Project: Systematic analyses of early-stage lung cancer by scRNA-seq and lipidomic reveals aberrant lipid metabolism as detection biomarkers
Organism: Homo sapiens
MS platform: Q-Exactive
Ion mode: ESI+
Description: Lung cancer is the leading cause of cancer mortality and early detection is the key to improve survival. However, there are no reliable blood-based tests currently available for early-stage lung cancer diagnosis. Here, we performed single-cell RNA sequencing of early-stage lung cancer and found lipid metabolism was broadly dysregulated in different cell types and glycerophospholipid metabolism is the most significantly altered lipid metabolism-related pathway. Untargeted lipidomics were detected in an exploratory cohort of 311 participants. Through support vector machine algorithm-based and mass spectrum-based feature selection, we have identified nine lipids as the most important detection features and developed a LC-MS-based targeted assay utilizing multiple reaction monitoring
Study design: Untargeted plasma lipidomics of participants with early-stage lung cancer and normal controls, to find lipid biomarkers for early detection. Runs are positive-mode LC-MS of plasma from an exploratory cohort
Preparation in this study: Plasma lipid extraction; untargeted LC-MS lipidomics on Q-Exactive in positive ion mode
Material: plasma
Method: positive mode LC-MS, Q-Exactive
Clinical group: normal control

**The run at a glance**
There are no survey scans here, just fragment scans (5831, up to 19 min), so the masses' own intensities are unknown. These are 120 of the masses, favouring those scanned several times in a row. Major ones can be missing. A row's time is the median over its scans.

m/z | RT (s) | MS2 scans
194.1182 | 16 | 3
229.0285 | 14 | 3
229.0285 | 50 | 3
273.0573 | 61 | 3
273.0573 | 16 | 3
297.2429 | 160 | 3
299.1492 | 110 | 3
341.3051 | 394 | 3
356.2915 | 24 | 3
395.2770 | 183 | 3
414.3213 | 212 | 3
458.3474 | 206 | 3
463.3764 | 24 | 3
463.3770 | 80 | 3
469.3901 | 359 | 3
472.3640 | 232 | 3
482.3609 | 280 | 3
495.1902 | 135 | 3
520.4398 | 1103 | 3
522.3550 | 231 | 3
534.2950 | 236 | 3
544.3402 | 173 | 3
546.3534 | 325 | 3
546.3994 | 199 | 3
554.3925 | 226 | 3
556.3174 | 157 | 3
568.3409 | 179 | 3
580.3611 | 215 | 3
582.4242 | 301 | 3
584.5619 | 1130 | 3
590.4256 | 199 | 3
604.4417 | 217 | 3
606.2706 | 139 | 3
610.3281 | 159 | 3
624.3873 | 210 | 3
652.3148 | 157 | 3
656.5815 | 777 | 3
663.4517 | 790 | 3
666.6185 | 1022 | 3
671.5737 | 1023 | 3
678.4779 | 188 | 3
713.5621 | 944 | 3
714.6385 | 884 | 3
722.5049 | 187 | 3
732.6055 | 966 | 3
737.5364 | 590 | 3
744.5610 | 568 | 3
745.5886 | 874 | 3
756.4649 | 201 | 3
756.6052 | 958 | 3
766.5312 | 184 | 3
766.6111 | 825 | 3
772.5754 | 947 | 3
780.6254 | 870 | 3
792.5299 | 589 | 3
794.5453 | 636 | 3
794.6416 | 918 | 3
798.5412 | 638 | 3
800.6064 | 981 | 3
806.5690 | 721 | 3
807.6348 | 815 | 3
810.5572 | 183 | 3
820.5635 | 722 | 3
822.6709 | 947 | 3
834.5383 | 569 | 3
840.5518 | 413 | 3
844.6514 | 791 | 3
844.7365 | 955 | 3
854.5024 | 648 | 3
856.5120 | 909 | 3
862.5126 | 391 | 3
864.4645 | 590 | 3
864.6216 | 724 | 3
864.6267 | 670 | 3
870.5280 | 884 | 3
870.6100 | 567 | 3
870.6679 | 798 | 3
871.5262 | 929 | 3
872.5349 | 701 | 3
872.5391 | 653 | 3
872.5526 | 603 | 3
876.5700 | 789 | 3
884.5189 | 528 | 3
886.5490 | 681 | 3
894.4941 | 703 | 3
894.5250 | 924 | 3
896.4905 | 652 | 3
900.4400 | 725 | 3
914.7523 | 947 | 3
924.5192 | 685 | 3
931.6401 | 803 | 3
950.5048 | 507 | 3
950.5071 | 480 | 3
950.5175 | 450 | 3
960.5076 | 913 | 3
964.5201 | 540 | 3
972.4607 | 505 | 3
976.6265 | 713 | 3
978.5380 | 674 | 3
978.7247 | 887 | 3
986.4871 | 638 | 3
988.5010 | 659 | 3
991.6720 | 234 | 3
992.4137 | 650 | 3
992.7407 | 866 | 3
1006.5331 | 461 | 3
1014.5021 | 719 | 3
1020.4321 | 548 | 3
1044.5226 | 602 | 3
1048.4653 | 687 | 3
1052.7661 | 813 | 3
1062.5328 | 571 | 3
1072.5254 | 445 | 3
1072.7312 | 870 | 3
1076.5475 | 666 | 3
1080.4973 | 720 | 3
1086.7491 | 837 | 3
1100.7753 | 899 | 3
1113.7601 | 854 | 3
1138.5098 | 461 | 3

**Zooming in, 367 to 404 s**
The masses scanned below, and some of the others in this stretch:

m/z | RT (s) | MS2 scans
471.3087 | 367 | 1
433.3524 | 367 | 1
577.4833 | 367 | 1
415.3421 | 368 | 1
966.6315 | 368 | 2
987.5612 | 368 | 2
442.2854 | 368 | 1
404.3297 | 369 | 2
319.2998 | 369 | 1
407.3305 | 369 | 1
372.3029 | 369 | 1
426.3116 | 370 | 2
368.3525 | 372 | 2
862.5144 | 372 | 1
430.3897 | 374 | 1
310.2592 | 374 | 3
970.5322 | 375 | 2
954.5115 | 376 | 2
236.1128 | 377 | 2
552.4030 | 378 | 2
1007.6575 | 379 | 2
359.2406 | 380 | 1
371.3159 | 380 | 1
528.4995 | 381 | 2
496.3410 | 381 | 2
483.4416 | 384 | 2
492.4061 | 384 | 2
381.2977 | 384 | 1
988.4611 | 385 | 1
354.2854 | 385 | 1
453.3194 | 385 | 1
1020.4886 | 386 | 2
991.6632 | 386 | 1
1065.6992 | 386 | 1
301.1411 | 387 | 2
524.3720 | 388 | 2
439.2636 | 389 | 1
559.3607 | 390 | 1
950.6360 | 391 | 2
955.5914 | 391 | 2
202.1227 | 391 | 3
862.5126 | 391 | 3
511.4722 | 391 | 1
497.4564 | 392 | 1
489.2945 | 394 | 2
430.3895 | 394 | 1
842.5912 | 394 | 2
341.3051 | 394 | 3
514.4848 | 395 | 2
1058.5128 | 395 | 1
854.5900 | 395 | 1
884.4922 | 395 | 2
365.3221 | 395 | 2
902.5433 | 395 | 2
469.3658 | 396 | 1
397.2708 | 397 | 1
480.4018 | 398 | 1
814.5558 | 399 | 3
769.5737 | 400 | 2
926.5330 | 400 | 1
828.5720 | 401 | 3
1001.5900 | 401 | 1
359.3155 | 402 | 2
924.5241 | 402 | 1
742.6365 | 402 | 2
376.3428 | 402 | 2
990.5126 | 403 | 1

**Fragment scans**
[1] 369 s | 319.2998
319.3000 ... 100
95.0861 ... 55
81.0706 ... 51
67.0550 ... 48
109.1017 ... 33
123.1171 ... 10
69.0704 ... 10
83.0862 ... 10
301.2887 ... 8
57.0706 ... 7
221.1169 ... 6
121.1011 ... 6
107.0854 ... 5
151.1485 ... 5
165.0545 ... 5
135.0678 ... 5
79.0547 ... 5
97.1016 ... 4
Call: Composition C22H39O+; not identified further. Class: Fatty Acyls.
Peaks:
319.3000 C22H39O+ precursor
301.2887 C22H37+ (H2O lost)
151.1485 C11H19+ (C11H20O lost)
123.1171 C9H15+ (C13H24O lost)
121.1011 C9H13+ (C13H26O lost)
109.1017 C8H13+
107.0854 C8H11+
97.1016 C7H13+
95.0861 C7H11+
83.0862 C6H11+
81.0706 C6H9+
79.0547 C6H7+
69.0704 C5H9+
67.0550 C5H7+
57.0706 C4H9+

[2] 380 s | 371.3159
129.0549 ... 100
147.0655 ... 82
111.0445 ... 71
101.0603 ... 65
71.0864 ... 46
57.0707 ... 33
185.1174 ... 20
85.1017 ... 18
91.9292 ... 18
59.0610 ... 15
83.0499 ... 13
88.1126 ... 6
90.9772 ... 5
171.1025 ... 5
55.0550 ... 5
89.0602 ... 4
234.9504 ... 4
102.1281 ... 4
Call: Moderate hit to Di(2-ethylhexyl) adipate, CCCCC(CC)COC(=O)CCCCC(=O)OCC(CC)CCCC; C22H42O4 as [M+H]+. The formula is firmer than the structure. Compound class: Fatty Acyls.
Peaks:
147.0655 C6H11O4+
129.0549 C6H9O3+
111.0445 C6H7O2+
101.0603 C5H9O2+
83.0499 C5H7O+
71.0864 C5H11+
57.0707 C4H9+
55.0550 C4H7+

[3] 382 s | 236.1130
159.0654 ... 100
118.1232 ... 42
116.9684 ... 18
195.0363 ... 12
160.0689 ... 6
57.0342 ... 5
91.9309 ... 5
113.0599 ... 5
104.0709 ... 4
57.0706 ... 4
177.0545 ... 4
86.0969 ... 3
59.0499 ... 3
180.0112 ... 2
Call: Composition C9H18NO6+; not identified further.
Peaks:
159.0654 C7H11O4+ (C2H7NO2 lost)
113.0599 C6H9O2+ (C3H9NO4 lost)
57.0342 C3H5O+ (C6H13NO5 lost)

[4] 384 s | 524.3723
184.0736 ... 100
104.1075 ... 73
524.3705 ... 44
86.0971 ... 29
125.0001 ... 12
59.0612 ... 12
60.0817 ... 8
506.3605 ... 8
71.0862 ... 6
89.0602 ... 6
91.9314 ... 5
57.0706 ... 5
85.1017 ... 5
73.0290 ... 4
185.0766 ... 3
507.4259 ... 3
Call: [M+H]+ of LPC 18:0, C26H54NO7P (rule-based lipid annotation).
Peaks:
524.3705 C26H55NO7P+ precursor
506.3605 C26H53NO6P+ (H2O lost)
125.0001 C2H6O4P+
104.1075 C5H14NO+
86.0971 C5H12N+
85.1017 C6H13+
71.0862 C5H11+
60.0817 C3H10N+
57.0706 C4H9+

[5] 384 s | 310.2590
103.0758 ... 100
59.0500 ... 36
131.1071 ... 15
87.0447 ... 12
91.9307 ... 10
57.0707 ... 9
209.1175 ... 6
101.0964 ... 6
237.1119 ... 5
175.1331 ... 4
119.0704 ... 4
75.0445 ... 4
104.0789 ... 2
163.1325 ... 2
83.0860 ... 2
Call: Likely formula C15H32O5 ([M+NH4]+, ion C15H36NO5+). Class: Organooxygen compounds.
Candidates for C15H32O5 [M+NH4]+, with the chance of each:
CCCCOCCOCCOCOCCOCCCC (in silico) 19%
something else 81%
Peaks:
131.1071 C7H15O2+
119.0704 C5H11O3+
103.0758 C5H11O2+
101.0964 C6H13O+
87.0447 C4H7O2+
75.0445 C3H7O2+
59.0500 C3H7O+
57.0707 C4H9+

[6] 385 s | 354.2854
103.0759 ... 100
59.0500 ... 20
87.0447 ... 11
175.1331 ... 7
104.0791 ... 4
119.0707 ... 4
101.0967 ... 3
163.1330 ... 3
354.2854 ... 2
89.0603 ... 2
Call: Likely formula C17H36O6 ([M+NH4]+, ion C17H40NO6+). Class: Organooxygen compounds.
Candidates for C17H36O6 [M+NH4]+, with the chance of each:
CCCCOCCOCCOCOCCOCCOCCCC 42%
something else 58%
Peaks:
354.2854 C17H40NO6+ precursor
175.1331 C9H19O3+
103.0759 C5H11O2+
87.0447 C4H7O2+
59.0500 C3H7O+

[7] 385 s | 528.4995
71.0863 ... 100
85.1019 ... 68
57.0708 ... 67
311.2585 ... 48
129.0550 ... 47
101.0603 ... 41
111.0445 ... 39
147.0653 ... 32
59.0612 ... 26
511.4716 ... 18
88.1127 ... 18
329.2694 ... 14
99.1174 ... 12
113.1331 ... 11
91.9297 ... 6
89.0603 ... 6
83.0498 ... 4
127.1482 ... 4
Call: Composition C32H66NO4+; not identified further. Class: Fatty Acyls.
Peaks:
511.4716 C32H63O4+ (NH3 lost)
329.2694 C19H37O4+ (C13H29N lost)
147.0653 C6H11O4+
129.0550 C6H9O3+
113.1331 C8H17+
111.0445 C6H7O2+
101.0603 C5H9O2+
99.1174 C7H15+
85.1019 C6H13+
71.0863 C5H11+
57.0708 C4H9+

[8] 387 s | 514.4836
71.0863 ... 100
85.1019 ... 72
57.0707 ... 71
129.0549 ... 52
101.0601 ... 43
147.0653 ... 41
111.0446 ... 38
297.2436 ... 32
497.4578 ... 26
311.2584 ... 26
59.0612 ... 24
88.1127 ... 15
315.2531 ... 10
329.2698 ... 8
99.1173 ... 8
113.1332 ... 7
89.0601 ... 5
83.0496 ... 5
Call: Composition C31H64NO4+; not identified further. Class: Fatty Acyls.
Peaks:
497.4578 C31H61O4+ (NH3 lost)
329.2698 C19H37O4+ (C12H27N lost)
315.2531 C18H35O4+ (C13H29N lost)
147.0653 C6H11O4+
129.0549 C6H9O3+
113.1332 C8H17+
111.0446 C6H7O2+
101.0601 C5H9O2+
99.1173 C7H15+
85.1019 C6H13+
83.0496 C5H7O+
71.0863 C5H11+
57.0707 C4H9+

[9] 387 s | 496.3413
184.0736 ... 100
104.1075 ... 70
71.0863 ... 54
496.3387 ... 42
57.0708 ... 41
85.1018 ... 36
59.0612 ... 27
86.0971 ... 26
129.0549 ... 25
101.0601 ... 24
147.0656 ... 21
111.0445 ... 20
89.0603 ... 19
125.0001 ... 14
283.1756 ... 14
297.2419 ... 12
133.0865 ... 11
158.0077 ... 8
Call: Composition C24H51NO7P+; not identified further. Class: Glycerophospholipids.
Peaks:
496.3387 C24H51NO7P+ precursor
297.2419 C18H33O3+
147.0656 C6H11O4+
129.0549 C6H9O3+
125.0001 C2H6O4P+
111.0445 C6H7O2+
104.1075 C5H14NO+
101.0601 C5H9O2+
86.0971 C5H12N+
85.1018 C6H13+
71.0863 C5H11+
57.0708 C4H9+

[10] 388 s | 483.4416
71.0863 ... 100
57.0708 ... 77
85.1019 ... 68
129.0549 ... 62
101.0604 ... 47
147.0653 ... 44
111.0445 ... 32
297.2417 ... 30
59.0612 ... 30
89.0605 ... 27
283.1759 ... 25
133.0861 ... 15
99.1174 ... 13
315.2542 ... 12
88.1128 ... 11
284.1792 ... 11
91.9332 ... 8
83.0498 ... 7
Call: Likely formula C30H58O4 ([M+H]+, ion C30H59O4+). Class: Fatty Acyls.
Candidates for C30H58O4 [M+H]+, with the chance of each:
bis(10-methylundecyl) hexanedioate, CC(C)CCCCCCCCCOC(=O)CCCCC(=O)OCCCCCCCCCC(C)C 24%
didodecyl hexanedioate, CCCCCCCCCCCCOC(=O)CCCCC(=O)OCCCCCCCCCCCC 9%
bis(2-ethyldecyl) hexanedioate, CCCCCCCCC(CC)COC(=O)CCCCC(=O)OCC(CC)CCCCCCCC 5%
bis(2-butyloctyl) hexanedioate, CCCCCCC(CCCC)COC(=O)CCCCC(=O)OCC(CCCC)CCCCCC 4%
something else 58%
Peaks:
315.2542 C18H35O4+ (C12H24 lost)
297.2417 C18H33O3+ (C12H26O lost)
147.0653 C6H11O4+
129.0549 C6H9O3+
111.0445 C6H7O2+
101.0604 C5H9O2+
99.1174 C7H15+
85.1019 C6H13+
83.0498 C5H7O+
71.0863 C5H11+
57.0708 C4H9+

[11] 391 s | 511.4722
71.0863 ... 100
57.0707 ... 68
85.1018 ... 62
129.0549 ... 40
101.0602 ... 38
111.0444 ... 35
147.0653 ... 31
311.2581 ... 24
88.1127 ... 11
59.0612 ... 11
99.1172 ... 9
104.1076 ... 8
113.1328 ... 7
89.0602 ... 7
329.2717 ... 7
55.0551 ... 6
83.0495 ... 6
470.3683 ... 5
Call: Composition C32H63O4+; not identified further. Class: Fatty Acyls.
Peaks:
329.2717 C19H37O4+ (C13H26 lost)
311.2581 C19H35O3+
147.0653 C6H11O4+
129.0549 C6H9O3+
113.1328 C8H17+
111.0444 C6H7O2+
101.0602 C5H9O2+
99.1172 C7H15+
85.1018 C6H13+
83.0495 C5H7O+
71.0863 C5H11+
57.0707 C4H9+
55.0551 C4H7+

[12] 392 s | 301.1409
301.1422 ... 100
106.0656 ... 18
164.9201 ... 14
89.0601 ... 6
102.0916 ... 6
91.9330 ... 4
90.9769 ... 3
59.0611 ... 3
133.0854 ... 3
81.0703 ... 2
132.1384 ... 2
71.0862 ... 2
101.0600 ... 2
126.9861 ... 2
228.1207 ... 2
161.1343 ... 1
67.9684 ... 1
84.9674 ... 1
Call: Small ions: 161.1343 C12H17+, 132.1384 C7H18NO+, 106.0656 C7H8N+, 89.0601 C4H9O2+, 81.0703 C6H9+, 71.0862 C5H11+, 59.0611 C2H7N2+.

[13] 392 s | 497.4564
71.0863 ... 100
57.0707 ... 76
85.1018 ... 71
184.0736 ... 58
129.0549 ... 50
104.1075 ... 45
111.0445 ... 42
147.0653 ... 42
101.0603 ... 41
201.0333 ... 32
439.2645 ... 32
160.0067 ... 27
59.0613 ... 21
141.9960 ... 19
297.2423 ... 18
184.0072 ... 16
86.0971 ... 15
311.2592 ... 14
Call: Small ions: 104.1075 C5H14NO+, 86.0971 C5H12N+, 85.1018 C6H13+, 71.0863 C5H11+, 59.0613 C2H7N2+, 57.0707 C4H9+.

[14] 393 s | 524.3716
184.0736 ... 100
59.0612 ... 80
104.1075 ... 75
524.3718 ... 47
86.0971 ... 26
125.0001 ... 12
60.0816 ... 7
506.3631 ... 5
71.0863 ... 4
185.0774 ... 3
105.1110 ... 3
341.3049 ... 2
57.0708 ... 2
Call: Level 3: LPC 18:0 | C26H54NO7P | [M+H]+.
Peaks:
524.3718 C26H55NO7P+ precursor
506.3631 C26H53NO6P+ (H2O lost)
125.0001 C2H6O4P+
104.1075 C5H14NO+
86.0971 C5H12N+
60.0816 C3H10N+

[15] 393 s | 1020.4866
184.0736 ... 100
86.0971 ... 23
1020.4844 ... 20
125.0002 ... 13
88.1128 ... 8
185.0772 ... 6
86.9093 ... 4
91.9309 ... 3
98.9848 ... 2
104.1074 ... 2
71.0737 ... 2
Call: Small ions: 88.1128 C5H14N+, 86.0971 C5H12N+.

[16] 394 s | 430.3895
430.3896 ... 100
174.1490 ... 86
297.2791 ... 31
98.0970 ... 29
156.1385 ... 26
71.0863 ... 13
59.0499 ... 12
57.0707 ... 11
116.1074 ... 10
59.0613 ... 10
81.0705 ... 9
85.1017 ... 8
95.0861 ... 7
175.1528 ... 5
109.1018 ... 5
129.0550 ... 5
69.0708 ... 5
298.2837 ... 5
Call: Likely formula C25H51NO4 ([M+H]+, ion C25H52NO4+). Class: Fatty Acyls.
Candidates for C25H51NO4 [M+H]+, with the chance of each:
CCCCCCCCCCCCCCCC(=O)OC(C)CN(CC(C)O)CC(C)O (in silico) 19%
something else 81%
Peaks:
430.3896 C25H52NO4+ precursor
297.2791 C19H37O2+ (C6H15NO2 lost)
174.1490 C9H20NO2+
156.1385 C9H18NO+
129.0550 C6H9O3+
116.1074 C6H14NO+
109.1018 C8H13+
98.0970 C6H12N+
95.0861 C7H11+
85.1017 C6H13+
81.0705 C6H9+
71.0863 C5H11+
69.0708 C5H9+
59.0499 C3H7O+
57.0707 C4H9+

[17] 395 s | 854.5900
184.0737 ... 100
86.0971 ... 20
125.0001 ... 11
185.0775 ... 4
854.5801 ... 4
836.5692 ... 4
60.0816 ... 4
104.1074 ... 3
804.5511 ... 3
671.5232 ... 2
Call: Best ion formula, uncertain: C45H86NNaO10P+. Another ion of the same compound would help confirm this.
Peaks:
86.0971 C5H12N+

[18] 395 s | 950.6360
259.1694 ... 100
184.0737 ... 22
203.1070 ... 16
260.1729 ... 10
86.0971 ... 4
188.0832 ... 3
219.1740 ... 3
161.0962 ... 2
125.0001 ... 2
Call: Best ion formula, uncertain: C56H88NO11+.
Peaks:
259.1694 C17H23O2+
203.1070 C13H15O2+

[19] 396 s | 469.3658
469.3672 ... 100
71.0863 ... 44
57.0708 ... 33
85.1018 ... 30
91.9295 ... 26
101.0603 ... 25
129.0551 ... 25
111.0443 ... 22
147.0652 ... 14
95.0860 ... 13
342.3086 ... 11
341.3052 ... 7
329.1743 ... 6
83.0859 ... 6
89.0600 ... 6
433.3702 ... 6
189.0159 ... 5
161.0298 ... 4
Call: Small ions: 95.0860 C7H11+, 89.0600 C4H9O2+, 85.1018 C6H13+, 83.0859 C6H11+, 71.0863 C5H11+, 57.0708 C4H9+. Candidate ion formulas, none certain: C31H49O3+, score 0.21.

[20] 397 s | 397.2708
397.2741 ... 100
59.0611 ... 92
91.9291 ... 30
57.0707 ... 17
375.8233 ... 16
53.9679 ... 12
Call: Composition C21H42KO4+; not identified further. Another ion of the same compound would help confirm this. Some main peaks are unassigned, so the spectrum may be mixed.

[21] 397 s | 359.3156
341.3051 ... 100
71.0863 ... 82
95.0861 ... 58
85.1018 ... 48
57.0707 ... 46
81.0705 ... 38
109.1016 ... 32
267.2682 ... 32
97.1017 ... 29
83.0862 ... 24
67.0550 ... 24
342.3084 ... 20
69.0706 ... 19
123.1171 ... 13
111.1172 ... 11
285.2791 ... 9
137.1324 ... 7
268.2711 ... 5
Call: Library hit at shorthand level: MG 18:0 | C21H42O4 | [M+H]+. Branching and the place of the chain on the backbone are not determined. Compound class: monoacylglycerol.
Peaks:
341.3051 C21H41O3+ (H2O lost)
285.2791 C18H37O2+ (C3H6O2 lost)
267.2682 C18H35O+ (C3H8O3 lost)
137.1324 C10H17+
123.1171 C9H15+
111.1172 C8H15+
109.1016 C8H13+
97.1017 C7H13+
95.0861 C7H11+
85.1018 C6H13+
83.0862 C6H11+
81.0705 C6H9+
71.0863 C5H11+
69.0706 C5H9+
67.0550 C5H7+
57.0707 C4H9+

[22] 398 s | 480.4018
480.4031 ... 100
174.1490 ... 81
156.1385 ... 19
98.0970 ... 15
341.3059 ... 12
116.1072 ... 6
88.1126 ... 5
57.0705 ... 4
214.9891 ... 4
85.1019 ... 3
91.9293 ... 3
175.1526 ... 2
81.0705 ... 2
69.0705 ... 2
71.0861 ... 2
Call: Likely formula C27H55NO4 ([M+Na]+, ion C27H55NNaO4+).
Peaks:
480.4031 C27H55NNaO4+ precursor
341.3059 C21H41O3+ (C6H14NNaO lost)
174.1490 C9H20NO2+
156.1385 C9H18NO+
116.1072 C6H14NO+
98.0970 C6H12N+
88.1126 C5H14N+
57.0705 C4H9+

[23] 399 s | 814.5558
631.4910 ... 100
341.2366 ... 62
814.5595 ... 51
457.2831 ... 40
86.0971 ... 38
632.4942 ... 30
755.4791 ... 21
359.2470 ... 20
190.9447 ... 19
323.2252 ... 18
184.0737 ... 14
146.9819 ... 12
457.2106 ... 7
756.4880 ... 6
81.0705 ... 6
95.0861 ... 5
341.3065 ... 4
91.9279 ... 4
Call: A weak lead: PC 34:1;O2, C42H82NO10P, [M+Na]+.
Peaks:
814.5595 C42H82NNaO10P+ precursor
341.3065 C21H41O3+
146.9819 C2H5NaO4P+
95.0861 C7H11+
86.0971 C5H12N+
81.0705 C6H9+

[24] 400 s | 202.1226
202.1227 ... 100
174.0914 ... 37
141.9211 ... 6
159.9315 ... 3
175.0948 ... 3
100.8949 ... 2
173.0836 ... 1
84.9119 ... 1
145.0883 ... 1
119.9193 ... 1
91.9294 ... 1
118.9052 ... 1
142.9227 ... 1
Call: Tentatively 6-ethoxy-2,4-dimethylquinoline, CCOc1ccc2nc(C)cc(C)c2c1 (C13H15NO, [M+H]+). This scan alone may not settle the call.
Candidates for C13H15NO [M+H]+, with the chance of each:
6-ethoxy-2,4-dimethylquinoline, CCOc1ccc2nc(C)cc(C)c2c1 62%
something else 38%
Peaks:
202.1227 C13H16NO+ precursor
174.0914 C11H12NO+ (C2H4 lost)

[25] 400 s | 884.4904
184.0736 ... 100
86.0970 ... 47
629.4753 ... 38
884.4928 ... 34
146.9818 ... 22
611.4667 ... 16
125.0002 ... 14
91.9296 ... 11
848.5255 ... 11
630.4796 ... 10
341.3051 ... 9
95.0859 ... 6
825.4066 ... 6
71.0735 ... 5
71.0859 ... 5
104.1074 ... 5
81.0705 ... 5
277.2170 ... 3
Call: Small ions: 95.0859 C7H11+, 86.0970 C5H12N+, 71.0859 C5H11+.

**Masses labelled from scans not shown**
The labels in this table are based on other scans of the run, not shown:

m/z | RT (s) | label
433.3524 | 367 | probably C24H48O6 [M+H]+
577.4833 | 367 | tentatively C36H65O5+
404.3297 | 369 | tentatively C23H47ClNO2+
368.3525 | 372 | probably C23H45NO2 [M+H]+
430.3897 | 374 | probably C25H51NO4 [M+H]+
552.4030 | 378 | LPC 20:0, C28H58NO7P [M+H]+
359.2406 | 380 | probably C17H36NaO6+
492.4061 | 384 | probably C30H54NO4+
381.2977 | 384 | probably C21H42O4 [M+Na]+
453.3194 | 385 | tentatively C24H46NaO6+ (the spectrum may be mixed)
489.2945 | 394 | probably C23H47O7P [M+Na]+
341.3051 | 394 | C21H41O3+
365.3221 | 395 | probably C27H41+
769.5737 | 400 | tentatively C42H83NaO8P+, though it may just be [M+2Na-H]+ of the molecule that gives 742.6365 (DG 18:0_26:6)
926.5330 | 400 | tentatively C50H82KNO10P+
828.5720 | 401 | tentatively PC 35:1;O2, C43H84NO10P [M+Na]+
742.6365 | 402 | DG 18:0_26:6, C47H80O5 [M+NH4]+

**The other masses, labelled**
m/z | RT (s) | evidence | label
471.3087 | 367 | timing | probably [M+K]+ of the molecule that gives 433.3524 (C24H48O6)
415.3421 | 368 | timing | probably [M+H-H2O]+ of the molecule that gives 433.3524 (C24H48O6)
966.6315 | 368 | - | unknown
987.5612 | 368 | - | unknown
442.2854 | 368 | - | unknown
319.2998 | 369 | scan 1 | C22H39O+
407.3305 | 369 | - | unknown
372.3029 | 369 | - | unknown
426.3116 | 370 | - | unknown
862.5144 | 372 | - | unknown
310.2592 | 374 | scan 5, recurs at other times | probably C15H32O5 [M+NH4]+ (perhaps background, or a peak's tail)
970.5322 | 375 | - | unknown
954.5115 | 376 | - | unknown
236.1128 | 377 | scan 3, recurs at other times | C9H18NO6+ (perhaps background, or a peak's tail)
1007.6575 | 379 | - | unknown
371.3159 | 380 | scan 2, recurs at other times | tentatively Di(2-ethylhexyl) adipate or an isomer, C22H42O4 [M+H]+, usually a lab contaminant (perhaps background, or a peak's tail)
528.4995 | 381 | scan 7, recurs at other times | C32H66NO4+ (perhaps background, or a peak's tail)
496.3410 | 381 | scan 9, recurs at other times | C24H51NO7P+ (perhaps background, or a peak's tail)
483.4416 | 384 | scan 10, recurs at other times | probably C30H58O4 [M+H]+ (perhaps background, or a peak's tail)
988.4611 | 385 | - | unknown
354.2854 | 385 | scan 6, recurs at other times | probably C17H36O6 [M+NH4]+ (perhaps background, or a peak's tail)
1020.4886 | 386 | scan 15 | unknown
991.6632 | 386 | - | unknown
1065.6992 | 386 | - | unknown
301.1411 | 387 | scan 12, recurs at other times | unknown (perhaps background, or a peak's tail)
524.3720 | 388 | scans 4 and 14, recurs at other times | LPC 18:0, C26H54NO7P [M+H]+ (perhaps background, or a peak's tail)
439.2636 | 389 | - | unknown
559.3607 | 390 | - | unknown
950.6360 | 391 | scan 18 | tentatively C56H88NO11+
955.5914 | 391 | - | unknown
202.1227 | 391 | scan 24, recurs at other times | tentatively 6-ethoxy-2,4-dimethylquinoline, C13H15NO [M+H]+ (perhaps background, or a peak's tail)
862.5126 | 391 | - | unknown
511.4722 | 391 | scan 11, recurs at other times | C32H63O4+ (perhaps background, or a peak's tail)
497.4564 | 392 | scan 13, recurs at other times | unknown (perhaps background, or a peak's tail)
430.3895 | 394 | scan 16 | probably C25H51NO4 [M+H]+
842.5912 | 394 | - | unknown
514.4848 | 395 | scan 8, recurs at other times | C31H64NO4+ (perhaps background, or a peak's tail)
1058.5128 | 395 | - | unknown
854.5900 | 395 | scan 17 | tentatively C45H86NNaO10P+
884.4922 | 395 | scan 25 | unknown
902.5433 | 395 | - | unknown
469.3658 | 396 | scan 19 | unknown
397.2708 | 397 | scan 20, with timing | probably [M+K]+ of the molecule that gives 359.3155 (putatively MG 18:0)
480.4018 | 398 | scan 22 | probably C27H55NO4 [M+Na]+
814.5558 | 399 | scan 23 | tentatively PC 34:1;O2, C42H82NO10P [M+Na]+
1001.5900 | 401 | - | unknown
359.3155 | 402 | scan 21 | putatively MG 18:0, C21H42O4 [M+H]+
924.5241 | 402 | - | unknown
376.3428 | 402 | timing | probably [M+NH4]+ of the molecule that gives 359.3155 (putatively MG 18:0)
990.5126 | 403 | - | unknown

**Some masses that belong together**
- At 367 s, 3 masses probably come from one molecule, C24H48O6: 433.3524 [M+H]+, 471.3087 [M+K]+ and 415.3421 [M+H-H2O]+.
- At 402 s, 3 masses probably come from one molecule, putatively MG 18:0 (C21H42O4): 359.3155 [M+H]+, 376.3428 [M+NH4]+ and 397.2708 [M+K]+.